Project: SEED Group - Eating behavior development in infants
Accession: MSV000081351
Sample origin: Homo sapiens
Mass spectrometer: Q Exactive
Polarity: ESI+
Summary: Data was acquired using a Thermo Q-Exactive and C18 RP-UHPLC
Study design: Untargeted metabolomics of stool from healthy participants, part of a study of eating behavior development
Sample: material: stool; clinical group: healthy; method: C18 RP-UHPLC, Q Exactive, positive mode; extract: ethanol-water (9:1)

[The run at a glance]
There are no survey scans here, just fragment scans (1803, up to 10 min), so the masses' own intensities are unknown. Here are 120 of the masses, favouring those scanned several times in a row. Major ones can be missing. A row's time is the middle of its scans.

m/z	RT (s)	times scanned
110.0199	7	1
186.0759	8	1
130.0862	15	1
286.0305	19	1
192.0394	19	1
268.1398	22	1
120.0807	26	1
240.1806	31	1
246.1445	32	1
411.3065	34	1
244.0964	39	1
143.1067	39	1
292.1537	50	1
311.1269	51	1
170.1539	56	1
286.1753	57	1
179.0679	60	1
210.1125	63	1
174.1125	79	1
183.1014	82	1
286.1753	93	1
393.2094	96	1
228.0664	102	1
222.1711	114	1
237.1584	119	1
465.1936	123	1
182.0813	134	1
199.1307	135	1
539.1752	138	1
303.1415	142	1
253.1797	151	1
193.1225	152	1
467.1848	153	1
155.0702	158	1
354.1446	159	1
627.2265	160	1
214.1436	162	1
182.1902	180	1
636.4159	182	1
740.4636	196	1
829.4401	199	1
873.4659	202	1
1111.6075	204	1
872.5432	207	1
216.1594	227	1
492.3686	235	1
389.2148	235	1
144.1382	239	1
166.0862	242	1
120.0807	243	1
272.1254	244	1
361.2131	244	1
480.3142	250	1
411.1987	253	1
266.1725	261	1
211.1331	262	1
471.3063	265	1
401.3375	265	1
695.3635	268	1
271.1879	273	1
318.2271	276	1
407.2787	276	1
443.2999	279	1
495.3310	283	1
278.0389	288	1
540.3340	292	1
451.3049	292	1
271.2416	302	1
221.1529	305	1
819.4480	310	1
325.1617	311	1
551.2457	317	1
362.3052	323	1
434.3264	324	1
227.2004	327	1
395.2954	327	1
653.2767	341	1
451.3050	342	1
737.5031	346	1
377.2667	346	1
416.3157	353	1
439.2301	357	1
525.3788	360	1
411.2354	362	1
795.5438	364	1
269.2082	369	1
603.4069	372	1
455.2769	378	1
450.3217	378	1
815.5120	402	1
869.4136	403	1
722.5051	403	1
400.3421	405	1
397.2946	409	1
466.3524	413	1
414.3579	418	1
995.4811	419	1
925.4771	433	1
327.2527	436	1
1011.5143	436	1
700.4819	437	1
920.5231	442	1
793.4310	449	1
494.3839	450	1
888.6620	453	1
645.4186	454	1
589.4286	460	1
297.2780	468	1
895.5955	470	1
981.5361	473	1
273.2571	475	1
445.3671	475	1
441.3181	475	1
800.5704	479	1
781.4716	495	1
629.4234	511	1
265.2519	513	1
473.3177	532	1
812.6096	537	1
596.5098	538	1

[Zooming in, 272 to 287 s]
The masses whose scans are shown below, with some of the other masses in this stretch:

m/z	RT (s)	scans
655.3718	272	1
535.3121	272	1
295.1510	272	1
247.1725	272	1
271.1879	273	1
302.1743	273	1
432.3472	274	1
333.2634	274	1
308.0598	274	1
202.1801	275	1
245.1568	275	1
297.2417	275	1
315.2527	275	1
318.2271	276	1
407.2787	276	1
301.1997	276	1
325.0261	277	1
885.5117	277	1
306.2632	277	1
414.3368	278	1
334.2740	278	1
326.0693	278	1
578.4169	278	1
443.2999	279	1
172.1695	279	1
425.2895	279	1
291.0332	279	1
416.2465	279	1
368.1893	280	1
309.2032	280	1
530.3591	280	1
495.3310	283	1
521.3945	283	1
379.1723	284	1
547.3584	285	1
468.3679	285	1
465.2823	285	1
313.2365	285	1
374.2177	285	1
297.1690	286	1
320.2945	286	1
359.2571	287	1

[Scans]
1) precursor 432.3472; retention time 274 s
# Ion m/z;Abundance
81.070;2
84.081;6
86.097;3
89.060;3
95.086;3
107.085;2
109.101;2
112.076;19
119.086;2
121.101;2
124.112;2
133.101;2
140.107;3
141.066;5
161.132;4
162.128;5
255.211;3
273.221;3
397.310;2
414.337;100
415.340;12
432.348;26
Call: [M+H]+ of C27H45NO3; a weak lead is CC1CNC2C(C)C3C(CC4C5CCC6CC(O)CCC6(C)C5CCC43C)OC2(O)C1 or something close to it. Estimated probability 0.51.
Ranked candidates for C27H45NO3 [M+H]+: 0.35 CC1CNC2C(C)C3C(CC4C5CCC6CC(O)CCC6(C)C5CCC43C)OC2(O)C1 | 0.06 CC1CNC2(CC1O)OC1CC3C4CCC5CC(O)CCC5(C)C4CCC3(C)C1C2C | 0.03 Peimine, CC1CCC2N(C1)CC1C3CC4C(CC(O)C5CC(O)CCC54C)C3CCC1C2(C)O | 0.56 something else
Peak formulas, by exact mass: 432.348 C27H46NO3+ (precursor) | 414.337 C27H44NO2+ (loss of H2O) | 162.128 C11H16N+ | 112.076 C6H10NO+ | 84.081 C5H10N+

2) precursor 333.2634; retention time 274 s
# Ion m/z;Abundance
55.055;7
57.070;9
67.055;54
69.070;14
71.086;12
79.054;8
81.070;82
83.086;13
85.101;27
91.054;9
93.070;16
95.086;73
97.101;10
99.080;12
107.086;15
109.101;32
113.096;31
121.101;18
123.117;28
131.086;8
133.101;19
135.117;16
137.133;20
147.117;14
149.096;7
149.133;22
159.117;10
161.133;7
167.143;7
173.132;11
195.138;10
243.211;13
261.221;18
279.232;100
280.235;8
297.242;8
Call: Likely formula C18H36O5 ([M+H]+, ion C18H37O5+). Estimated probability 0.99. Likely class: Fatty Acyls.
Ranked candidates for C18H36O5 [M+H]+: 0.05 CCCCCC(O)C(O)CC(O)CCCCCCCCC(=O)O (in silico) | 0.04 9,10,13-trihydroxystearic acid, CCCCCC(O)CCC(O)C(O)CCCCCCCC(=O)O | 0.03 9,12,13-trihydroxyoctadecanoic acid, CCCCCC(O)C(O)CCC(O)CCCCCCCC(=O)O (in silico) | 0.88 something else
Peak formulas, by exact mass: 297.242 C18H33O3+ (loss of 2 H2O) | 279.232 C18H31O2+ (loss of 3 H2O) | 261.221 C18H29O+ | 243.211 C18H27+ | 173.132 C13H17+ | 167.143 C11H19O+ | 161.133 C12H17+ | 159.117 C12H15+ | 149.133 C11H17+ | 149.096 C10H13O+ | 147.117 C11H15+ | 137.133 C10H17+ | 135.117 C10H15+ | 133.101 C10H13+ | 131.086 C10H11+ | 123.117 C9H15+ | 113.096 C7H13O+ | 109.101 C8H13+ | 107.086 C8H11+ | 99.080 C6H11O+ | 97.101 C7H13+ | 95.086 C7H11+ | 93.070 C7H9+ | 91.054 C7H7+ | 85.101 C6H13+ | 83.086 C6H11+ | 81.070 C6H9+ | 79.054 C6H7+ | 71.086 C5H11+ | 69.070 C5H9+ | 67.055 C5H7+ | 57.070 C4H9+ | 55.055 C4H7+

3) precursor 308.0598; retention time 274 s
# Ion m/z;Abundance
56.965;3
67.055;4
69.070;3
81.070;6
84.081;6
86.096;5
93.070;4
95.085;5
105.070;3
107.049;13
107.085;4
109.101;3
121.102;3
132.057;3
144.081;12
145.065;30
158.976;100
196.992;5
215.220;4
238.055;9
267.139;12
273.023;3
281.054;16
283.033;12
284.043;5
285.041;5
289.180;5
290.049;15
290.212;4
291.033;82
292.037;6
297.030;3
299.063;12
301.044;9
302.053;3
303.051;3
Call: Mass differences fit NH3 to 291.033, H2O to 290.049. Candidate ion formulas, none certain: C10H14NO10+ 0.64; C16H16Cl2NO+ 0.29. If C10H14NO10+: assigned product ions: 291.033 C10H11O10+, 290.049 C10H12NO9+, 238.055 C7H12NO8+, 107.049 C7H7O+, 95.085 C7H11+, 84.081 C5H10N+, 81.070 C6H9+. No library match.

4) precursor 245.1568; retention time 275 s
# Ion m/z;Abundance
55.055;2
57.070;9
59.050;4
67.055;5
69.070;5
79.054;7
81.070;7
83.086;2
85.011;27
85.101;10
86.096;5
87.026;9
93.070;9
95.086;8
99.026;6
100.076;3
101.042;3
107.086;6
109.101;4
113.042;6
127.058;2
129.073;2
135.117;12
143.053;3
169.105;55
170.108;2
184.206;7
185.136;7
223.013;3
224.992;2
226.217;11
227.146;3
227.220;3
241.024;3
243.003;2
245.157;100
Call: Mass differences fit C2H4O2 to 185.136. Candidate ion formulas, none certain: C13H25O2S+ 0.85. If C13H25O2S+: assigned ions: 227.146 C13H23OS+, 185.136 C11H21S+, 169.105 C10H17S+, 143.053 C7H11OS+, 135.117 C10H15+, 129.073 C7H13S+, 127.058 C7H11S+, 113.042 C6H9S+, 109.101 C8H13+, 107.086 C8H11+, 101.042 C5H9S+, 99.026 C5H7S+, 95.086 C7H11+, 93.070 C7H9+, 87.026 C4H7S+, 85.101 C6H13+, 85.011 C4H5S+, 83.086 C6H11+, 81.070 C6H9+, 79.054 C6H7+, 69.070 C5H9+, 67.055 C5H7+, 59.050 C3H7O+, 57.070 C4H9+. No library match.

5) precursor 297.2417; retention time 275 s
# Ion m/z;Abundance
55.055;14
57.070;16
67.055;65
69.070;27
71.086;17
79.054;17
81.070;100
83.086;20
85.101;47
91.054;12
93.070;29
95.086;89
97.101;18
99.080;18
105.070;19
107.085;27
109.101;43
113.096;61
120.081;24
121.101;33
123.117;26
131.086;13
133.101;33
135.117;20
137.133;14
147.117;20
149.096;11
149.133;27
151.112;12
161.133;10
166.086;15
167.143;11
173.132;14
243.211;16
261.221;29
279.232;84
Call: Elutes with scan 2, and the two masses fit one molecule, C18H36O5, as [M+H]+ there and [M+H-2H2O]+ here. From this scan alone: FA 18:1;O2, C18H34O4, [M+H-H2O]+ (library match).
Peak formulas, by exact mass: 279.232 C18H31O2+ (loss of H2O) | 261.221 C18H29O+ (loss of 2 H2O) | 243.211 C18H27+ (loss of 3 H2O) | 167.143 C11H19O+ | 161.133 C12H17+ | 151.112 C10H15O+ | 149.133 C11H17+ | 147.117 C11H15+ | 137.133 C10H17+ | 135.117 C10H15+ | 133.101 C10H13+ | 131.086 C10H11+ | 123.117 C9H15+ | 113.096 C7H13O+ | 109.101 C8H13+ | 107.085 C8H11+ | 105.070 C8H9+ | 99.080 C6H11O+ | 97.101 C7H13+ | 95.086 C7H11+ | 93.070 C7H9+ | 91.054 C7H7+ | 85.101 C6H13+ | 83.086 C6H11+ | 81.070 C6H9+ | 79.054 C6H7+ | 71.086 C5H11+ | 69.070 C5H9+ | 67.055 C5H7+ | 57.070 C4H9+ | 55.055 C4H7+

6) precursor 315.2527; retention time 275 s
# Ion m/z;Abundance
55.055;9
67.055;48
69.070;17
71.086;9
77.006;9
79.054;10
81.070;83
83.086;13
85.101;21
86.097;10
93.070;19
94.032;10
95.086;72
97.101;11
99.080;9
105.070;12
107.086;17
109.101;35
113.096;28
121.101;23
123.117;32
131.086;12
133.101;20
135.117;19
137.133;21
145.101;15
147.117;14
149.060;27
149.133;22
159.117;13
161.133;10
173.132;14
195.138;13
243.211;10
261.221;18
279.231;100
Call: Elutes with scan 5, and together they fit one molecule, C18H34O4, as [M+H-H2O]+ there and [M+H]+ here. FA 18:1;O2, C18H34O4, [M+H]+ (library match). The places of the oxygens and of any double bond are not determined.
Peak formulas, by exact mass: 279.231 C18H31O2+ (loss of 2 H2O) | 261.221 C18H29O+ (loss of 3 H2O) | 243.211 C18H27+ | 173.132 C13H17+ | 161.133 C12H17+ | 149.133 C11H17+ | 147.117 C11H15+ | 145.101 C11H13+ | 137.133 C10H17+ | 135.117 C10H15+ | 133.101 C10H13+ | 123.117 C9H15+ | 113.096 C7H13O+ | 109.101 C8H13+ | 107.086 C8H11+ | 99.080 C6H11O+ | 97.101 C7H13+ | 95.086 C7H11+ | 93.070 C7H9+ | 85.101 C6H13+ | 83.086 C6H11+ | 81.070 C6H9+ | 79.054 C6H7+ | 71.086 C5H11+ | 69.070 C5H9+ | 67.055 C5H7+ | 55.055 C4H7+

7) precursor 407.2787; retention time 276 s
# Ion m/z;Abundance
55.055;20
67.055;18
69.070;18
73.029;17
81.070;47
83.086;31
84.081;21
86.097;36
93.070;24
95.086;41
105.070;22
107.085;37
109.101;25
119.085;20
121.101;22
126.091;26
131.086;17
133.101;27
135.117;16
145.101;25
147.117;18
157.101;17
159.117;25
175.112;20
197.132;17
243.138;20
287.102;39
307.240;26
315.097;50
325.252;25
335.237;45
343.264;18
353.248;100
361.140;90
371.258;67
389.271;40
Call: Mass differences fit 2 H2O to 371.258, 3 H2O to 353.248, CH2O2 + H2O to 343.264. Fragments with one fitting formula: 159.117 C12H15+, 157.101 C12H13+, 147.117 C11H15+, 145.101 C11H13+, 135.117 C10H15+, 133.101 C10H13+, 131.086 C10H11+, 119.085 C9H11+, 109.101 C8H13+, 107.085 C8H11+, 105.070 C8H9+, 95.086 C7H11+, 93.070 C7H9+, 86.097 C5H12N+, 84.081 C5H10N+, 83.086 C6H11+, 81.070 C6H9+, 73.029 C3H5O2+, 69.070 C5H9+, 67.055 C5H7+, 55.055 C4H7+. Often a marker: 86.097 (leucine or isoleucine immonium), 84.081 (lysine or pipecolate immonium); isomers are possible. No formula scored well. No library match.

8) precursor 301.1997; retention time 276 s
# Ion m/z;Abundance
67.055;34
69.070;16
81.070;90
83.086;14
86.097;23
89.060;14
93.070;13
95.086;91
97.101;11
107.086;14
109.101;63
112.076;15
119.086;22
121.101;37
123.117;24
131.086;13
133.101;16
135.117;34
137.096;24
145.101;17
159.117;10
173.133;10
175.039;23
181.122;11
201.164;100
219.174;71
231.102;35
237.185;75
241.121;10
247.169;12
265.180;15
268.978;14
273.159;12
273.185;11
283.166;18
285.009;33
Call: Mass differences fit 2 H2O to 265.180, 3 H2O to 247.169, CH2O2 + H2O to 237.185. Fragments with one fitting formula: 173.133 C13H17+, 159.117 C12H15+, 145.101 C11H13+, 135.117 C10H15+, 133.101 C10H13+, 131.086 C10H11+, 123.117 C9H15+, 119.086 C9H11+, 109.101 C8H13+, 107.086 C8H11+, 97.101 C7H13+, 95.086 C7H11+, 93.070 C7H9+, 89.060 C4H9O2+, 86.097 C5H12N+, 83.086 C6H11+, 81.070 C6H9+, 69.070 C5H9+, 67.055 C5H7+. Often a marker: 86.097 (leucine or isoleucine immonium); isomers are possible. No formula scored well. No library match.

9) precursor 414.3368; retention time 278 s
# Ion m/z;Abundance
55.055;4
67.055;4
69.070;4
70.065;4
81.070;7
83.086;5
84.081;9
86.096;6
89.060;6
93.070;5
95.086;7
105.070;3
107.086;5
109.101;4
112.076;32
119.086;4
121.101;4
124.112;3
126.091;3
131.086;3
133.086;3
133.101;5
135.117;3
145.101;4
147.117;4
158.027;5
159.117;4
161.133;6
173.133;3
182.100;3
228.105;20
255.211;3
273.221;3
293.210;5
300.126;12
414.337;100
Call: Appears at about the same time as scan 1, and together they fit one molecule, C27H45NO3, as [M+H]+ there and [M+H-H2O]+ here. That would make the ion C27H44NO2+.
Peak formulas, by exact mass: 414.337 C27H44NO2+ (precursor) | 273.221 C19H29O+ | 255.211 C19H27+ | 173.133 C13H17+ | 161.133 C12H17+ | 159.117 C12H15+ | 147.117 C11H15+ | 145.101 C11H13+ | 135.117 C10H15+ | 133.101 C10H13+ | 131.086 C10H11+ | 126.091 C7H12NO+ | 124.112 C8H14N+ | 119.086 C9H11+ | 112.076 C6H10NO+ | 109.101 C8H13+ | 107.086 C8H11+ | 105.070 C8H9+ | 95.086 C7H11+ | 93.070 C7H9+ | 86.096 C5H12N+ | 84.081 C5H10N+ | 83.086 C6H11+ | 81.070 C6H9+ | 70.065 C4H8N+ | 69.070 C5H9+ | 67.055 C5H7+ | 55.055 C4H7+

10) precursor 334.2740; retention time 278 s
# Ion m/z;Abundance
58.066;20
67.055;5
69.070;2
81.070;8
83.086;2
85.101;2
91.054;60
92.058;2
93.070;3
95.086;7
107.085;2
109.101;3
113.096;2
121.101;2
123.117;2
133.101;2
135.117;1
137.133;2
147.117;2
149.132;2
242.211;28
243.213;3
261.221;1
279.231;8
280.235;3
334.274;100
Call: Likely formula C21H36NO2 ([M]+, ion C21H36NO2+). Estimated probability 0.91.
Ranked candidates for C21H36NO2 [M]+: 0.22 C[N+](C)(CCCCCCCCCCCC(=O)O)Cc1ccccc1 (in silico) | 0.78 something else
Peak formulas, by exact mass: 334.274 C21H36NO2+ (precursor) | 279.231 C18H31O2+ (loss of C3H5N) | 242.211 C14H28NO2+ (loss of C7H8) | 123.117 C9H15+ | 109.101 C8H13+ | 95.086 C7H11+ | 93.070 C7H9+ | 91.054 C7H7+ | 81.070 C6H9+ | 67.055 C5H7+ | 58.066 C3H8N+

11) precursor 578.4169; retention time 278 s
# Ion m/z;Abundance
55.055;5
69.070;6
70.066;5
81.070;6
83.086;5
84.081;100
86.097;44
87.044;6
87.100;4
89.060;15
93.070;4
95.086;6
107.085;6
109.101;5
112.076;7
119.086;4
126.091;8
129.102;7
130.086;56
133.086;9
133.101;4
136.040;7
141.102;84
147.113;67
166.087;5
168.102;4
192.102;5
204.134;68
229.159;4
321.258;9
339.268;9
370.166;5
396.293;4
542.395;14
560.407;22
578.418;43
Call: Likely formula C32H55N3O6 ([M+H]+, ion C32H56N3O6+). Estimated probability 0.96. Likely class: Steroids and steroid derivatives.
Ranked candidates for C32H55N3O6 [M+H]+: 0.10 CC(CCC(=O)NCC(=O)O)C1CCC2C3C(O)CC4CC(NC(CCCCN)C(=O)O)CCC4(C)C3CCC12C | 0.06 CC(CCC(=O)NCC(=O)O)C1CCC2C3C(O)CC4CC(NCCCCC(N)C(=O)O)CCC4(C)C3CCC12C | 0.03 CC(CCC(=O)NCC(=O)NC(CCCCN)C(=O)O)C1CCC2C3CC(O)C4CC(O)CCC4(C)C3CCC12C (in silico) | 0.81 something else
Peak formulas, by exact mass: 578.418 C32H56N3O6+ (precursor) | 560.407 C32H54N3O5+ (loss of H2O) | 542.395 C32H52N3O4+ (loss of 2 H2O) | 339.268 C24H35O+ | 229.159 C16H21O+ | 204.134 C8H18N3O3+ | 192.102 C11H14NO2+ | 166.087 C9H12NO2+ | 147.113 C6H15N2O2+ | 141.102 C7H13N2O+ | 136.040 C7H6NO2+ | 133.101 C10H13+ | 130.086 C6H12NO2+ | 129.102 C6H13N2O+ | 126.091 C7H12NO+ | 112.076 C6H10NO+ | 109.101 C8H13+ | 107.085 C8H11+ | 95.086 C7H11+ | 87.044 C4H7O2+ | 86.097 C5H12N+ | 84.081 C5H10N+ | 83.086 C6H11+ | 81.070 C6H9+ | 70.066 C4H8N+ | 69.070 C5H9+ | 55.055 C4H7+

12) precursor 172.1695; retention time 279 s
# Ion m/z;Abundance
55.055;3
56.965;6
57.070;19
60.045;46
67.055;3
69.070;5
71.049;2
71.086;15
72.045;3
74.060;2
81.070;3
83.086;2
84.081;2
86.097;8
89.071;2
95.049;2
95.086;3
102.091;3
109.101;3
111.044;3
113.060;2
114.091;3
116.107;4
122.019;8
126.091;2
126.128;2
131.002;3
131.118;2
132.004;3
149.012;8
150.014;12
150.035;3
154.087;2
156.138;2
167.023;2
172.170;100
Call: Likely formula C10H21NO ([M+H]+, ion C10H22NO+). Estimated probability 0.98.
Peak formulas, by exact mass: 172.170 C10H22NO+ (precursor) | 116.107 C6H14NO+ (loss of C4H8) | 114.091 C6H12NO+ (loss of C4H10) | 109.101 C8H13+ | 102.091 C5H12NO+ (loss of C5H10) | 95.086 C7H11+ | 86.097 C5H12N+ (loss of C5H10O) | 83.086 C6H11+ (loss of C4H11NO) | 81.070 C6H9+ | 72.045 C3H6NO+ | 71.086 C5H11+ | 71.049 C4H7O+ | 69.070 C5H9+ | 67.055 C5H7+ | 60.045 C2H6NO+ | 57.070 C4H9+ | 55.055 C4H7+

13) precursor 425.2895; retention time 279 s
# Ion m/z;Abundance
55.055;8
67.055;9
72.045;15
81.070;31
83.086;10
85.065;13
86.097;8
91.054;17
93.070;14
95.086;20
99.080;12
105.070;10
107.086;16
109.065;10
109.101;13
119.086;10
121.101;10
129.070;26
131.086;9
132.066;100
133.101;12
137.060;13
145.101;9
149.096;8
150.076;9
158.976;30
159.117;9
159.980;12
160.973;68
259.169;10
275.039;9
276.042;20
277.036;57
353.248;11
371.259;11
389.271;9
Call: Tentative composition C24H41O6+. Some main peaks are unassigned, so the spectrum may be mixed.

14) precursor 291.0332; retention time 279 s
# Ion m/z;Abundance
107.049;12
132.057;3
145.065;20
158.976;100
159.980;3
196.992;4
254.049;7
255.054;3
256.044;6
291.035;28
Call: Tentative composition C16H13Cl2O+. Estimated probability 0.89.
Peak formulas, by exact mass: 291.035 C16H13Cl2O+ (precursor) | 158.976 C7H5Cl2+ | 145.065 C10H9O+ | 107.049 C7H7O+

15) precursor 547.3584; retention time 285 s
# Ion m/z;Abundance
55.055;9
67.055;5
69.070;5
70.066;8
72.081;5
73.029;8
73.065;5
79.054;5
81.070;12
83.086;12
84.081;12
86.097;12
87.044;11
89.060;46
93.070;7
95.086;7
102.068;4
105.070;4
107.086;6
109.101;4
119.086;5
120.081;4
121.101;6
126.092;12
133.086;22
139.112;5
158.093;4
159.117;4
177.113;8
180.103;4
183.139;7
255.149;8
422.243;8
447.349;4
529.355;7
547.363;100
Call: Fragments with one fitting formula: 159.117 C12H15+, 139.112 C9H15O+, 126.092 C7H12NO+, 120.081 C8H10N+, 119.086 C9H11+, 109.101 C8H13+, 107.086 C8H11+, 105.070 C8H9+, 95.086 C7H11+, 93.070 C7H9+, 89.060 C4H9O2+, 87.044 C4H7O2+, 86.097 C5H12N+, 84.081 C5H10N+, 83.086 C6H11+, 81.070 C6H9+, 79.054 C6H7+, 73.065 C4H9O+, 73.029 C3H5O2+, 72.081 C4H10N+, 70.066 C4H8N+, 69.070 C5H9+, 67.055 C5H7+, 55.055 C4H7+. Often a marker: 89.060 (polyethylene glycol unit), 86.097 (leucine or isoleucine immonium), 84.081 (lysine or pipecolate immonium); isomers are possible. Candidate ion formulas, none certain: C27H51N2O9+ 0.20. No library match.

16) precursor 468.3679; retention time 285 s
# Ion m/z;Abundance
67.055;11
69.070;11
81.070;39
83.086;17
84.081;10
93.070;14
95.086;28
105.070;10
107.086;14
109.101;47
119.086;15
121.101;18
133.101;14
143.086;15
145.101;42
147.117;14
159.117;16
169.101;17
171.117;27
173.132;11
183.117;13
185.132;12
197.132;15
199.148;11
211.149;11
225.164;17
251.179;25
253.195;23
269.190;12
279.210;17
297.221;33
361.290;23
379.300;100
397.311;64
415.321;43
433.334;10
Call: Likely formula C27H46O5 ([M+NH4]+, ion C27H50NO5+). Estimated probability 0.93.
Peak formulas, by exact mass: 415.321 C27H43O3+ (loss of 2 H2O + NH3) | 397.311 C27H41O2+ | 379.300 C27H39O+ | 253.195 C19H25+ | 251.179 C19H23+ | 225.164 C17H21+ | 211.149 C16H19+ | 199.148 C15H19+ | 197.132 C15H17+ | 185.132 C14H17+ | 183.117 C14H15+ | 173.132 C13H17+ | 171.117 C13H15+ | 169.101 C13H13+ | 159.117 C12H15+ | 147.117 C11H15+ | 145.101 C11H13+ | 143.086 C11H11+ | 133.101 C10H13+ | 119.086 C9H11+ | 109.101 C8H13+ | 107.086 C8H11+ | 105.070 C8H9+ | 95.086 C7H11+ | 93.070 C7H9+ | 83.086 C6H11+ | 81.070 C6H9+ | 69.070 C5H9+ | 67.055 C5H7+

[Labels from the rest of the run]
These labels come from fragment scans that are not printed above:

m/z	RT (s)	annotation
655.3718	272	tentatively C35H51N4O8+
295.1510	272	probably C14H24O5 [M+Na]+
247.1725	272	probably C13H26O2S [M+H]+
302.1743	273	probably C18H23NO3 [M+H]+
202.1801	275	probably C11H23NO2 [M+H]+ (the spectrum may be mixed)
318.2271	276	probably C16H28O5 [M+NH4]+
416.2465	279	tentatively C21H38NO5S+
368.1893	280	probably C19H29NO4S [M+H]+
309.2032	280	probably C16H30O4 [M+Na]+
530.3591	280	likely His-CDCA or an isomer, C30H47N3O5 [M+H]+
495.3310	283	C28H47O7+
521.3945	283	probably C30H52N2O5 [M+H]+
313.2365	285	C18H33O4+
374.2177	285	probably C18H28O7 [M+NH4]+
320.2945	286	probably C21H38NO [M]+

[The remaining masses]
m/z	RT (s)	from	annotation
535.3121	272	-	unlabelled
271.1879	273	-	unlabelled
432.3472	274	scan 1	tentatively CC1CNC2C(C)C3C(CC4C5CCC6CC(O)CCC6(C)C5CCC43C)OC2(O)C1 or an isomer, C27H45NO3 [M+H]+
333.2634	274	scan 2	probably C18H36O5 [M+H]+
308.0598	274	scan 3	unlabelled
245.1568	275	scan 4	unlabelled
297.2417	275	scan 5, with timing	probably [M+H-H2O]+ of the molecule that gives 315.2527 (putatively FA 18:1;O2)
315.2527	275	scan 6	putatively FA 18:1;O2, C18H34O4 [M+H]+
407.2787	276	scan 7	unlabelled
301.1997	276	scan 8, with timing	probably [M+H]+ of the molecule that gives 318.2271 (C16H28O5)
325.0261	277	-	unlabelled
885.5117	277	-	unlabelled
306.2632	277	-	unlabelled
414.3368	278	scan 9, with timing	probably [M+H-H2O]+ of the molecule that gives 432.3472 (C27H45NO3)
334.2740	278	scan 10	probably C21H36NO2 [M]+
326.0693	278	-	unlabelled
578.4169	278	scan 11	probably C32H55N3O6 [M+H]+
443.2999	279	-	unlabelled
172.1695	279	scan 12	probably C10H21NO [M+H]+
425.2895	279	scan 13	tentatively C24H41O6+ (the spectrum may be mixed)
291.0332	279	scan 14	tentatively C16H13Cl2O+
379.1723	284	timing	probably [M+Na]+ of the molecule that gives 374.2177 (C18H28O7)
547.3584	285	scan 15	unlabelled
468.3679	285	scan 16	probably C27H46O5 [M+NH4]+
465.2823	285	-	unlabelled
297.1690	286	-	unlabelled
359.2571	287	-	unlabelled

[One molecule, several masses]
- At 274 s, 2 masses probably come from one molecule, tentatively CC1CNC2C(C)C3C(CC4C5CCC6CC(O)CCC6(C)C5CCC43C)OC2(O)C1 or an isomer (C27H45NO3): 432.3472 [M+H]+ and 414.3368 [M+H-H2O]+.
- At 275 s, 2 masses probably come from one molecule, putatively FA 18:1;O2 (C18H34O4): 315.2527 [M+H]+ and 297.2417 [M+H-H2O]+.
- At 276 s, 2 masses probably come from one molecule, C16H28O5: 318.2271 [M+NH4]+ and 301.1997 [M+H]+.
- At 285 s, 2 masses probably come from one molecule, C18H28O7: 374.2177 [M+NH4]+ and 379.1723 [M+Na]+.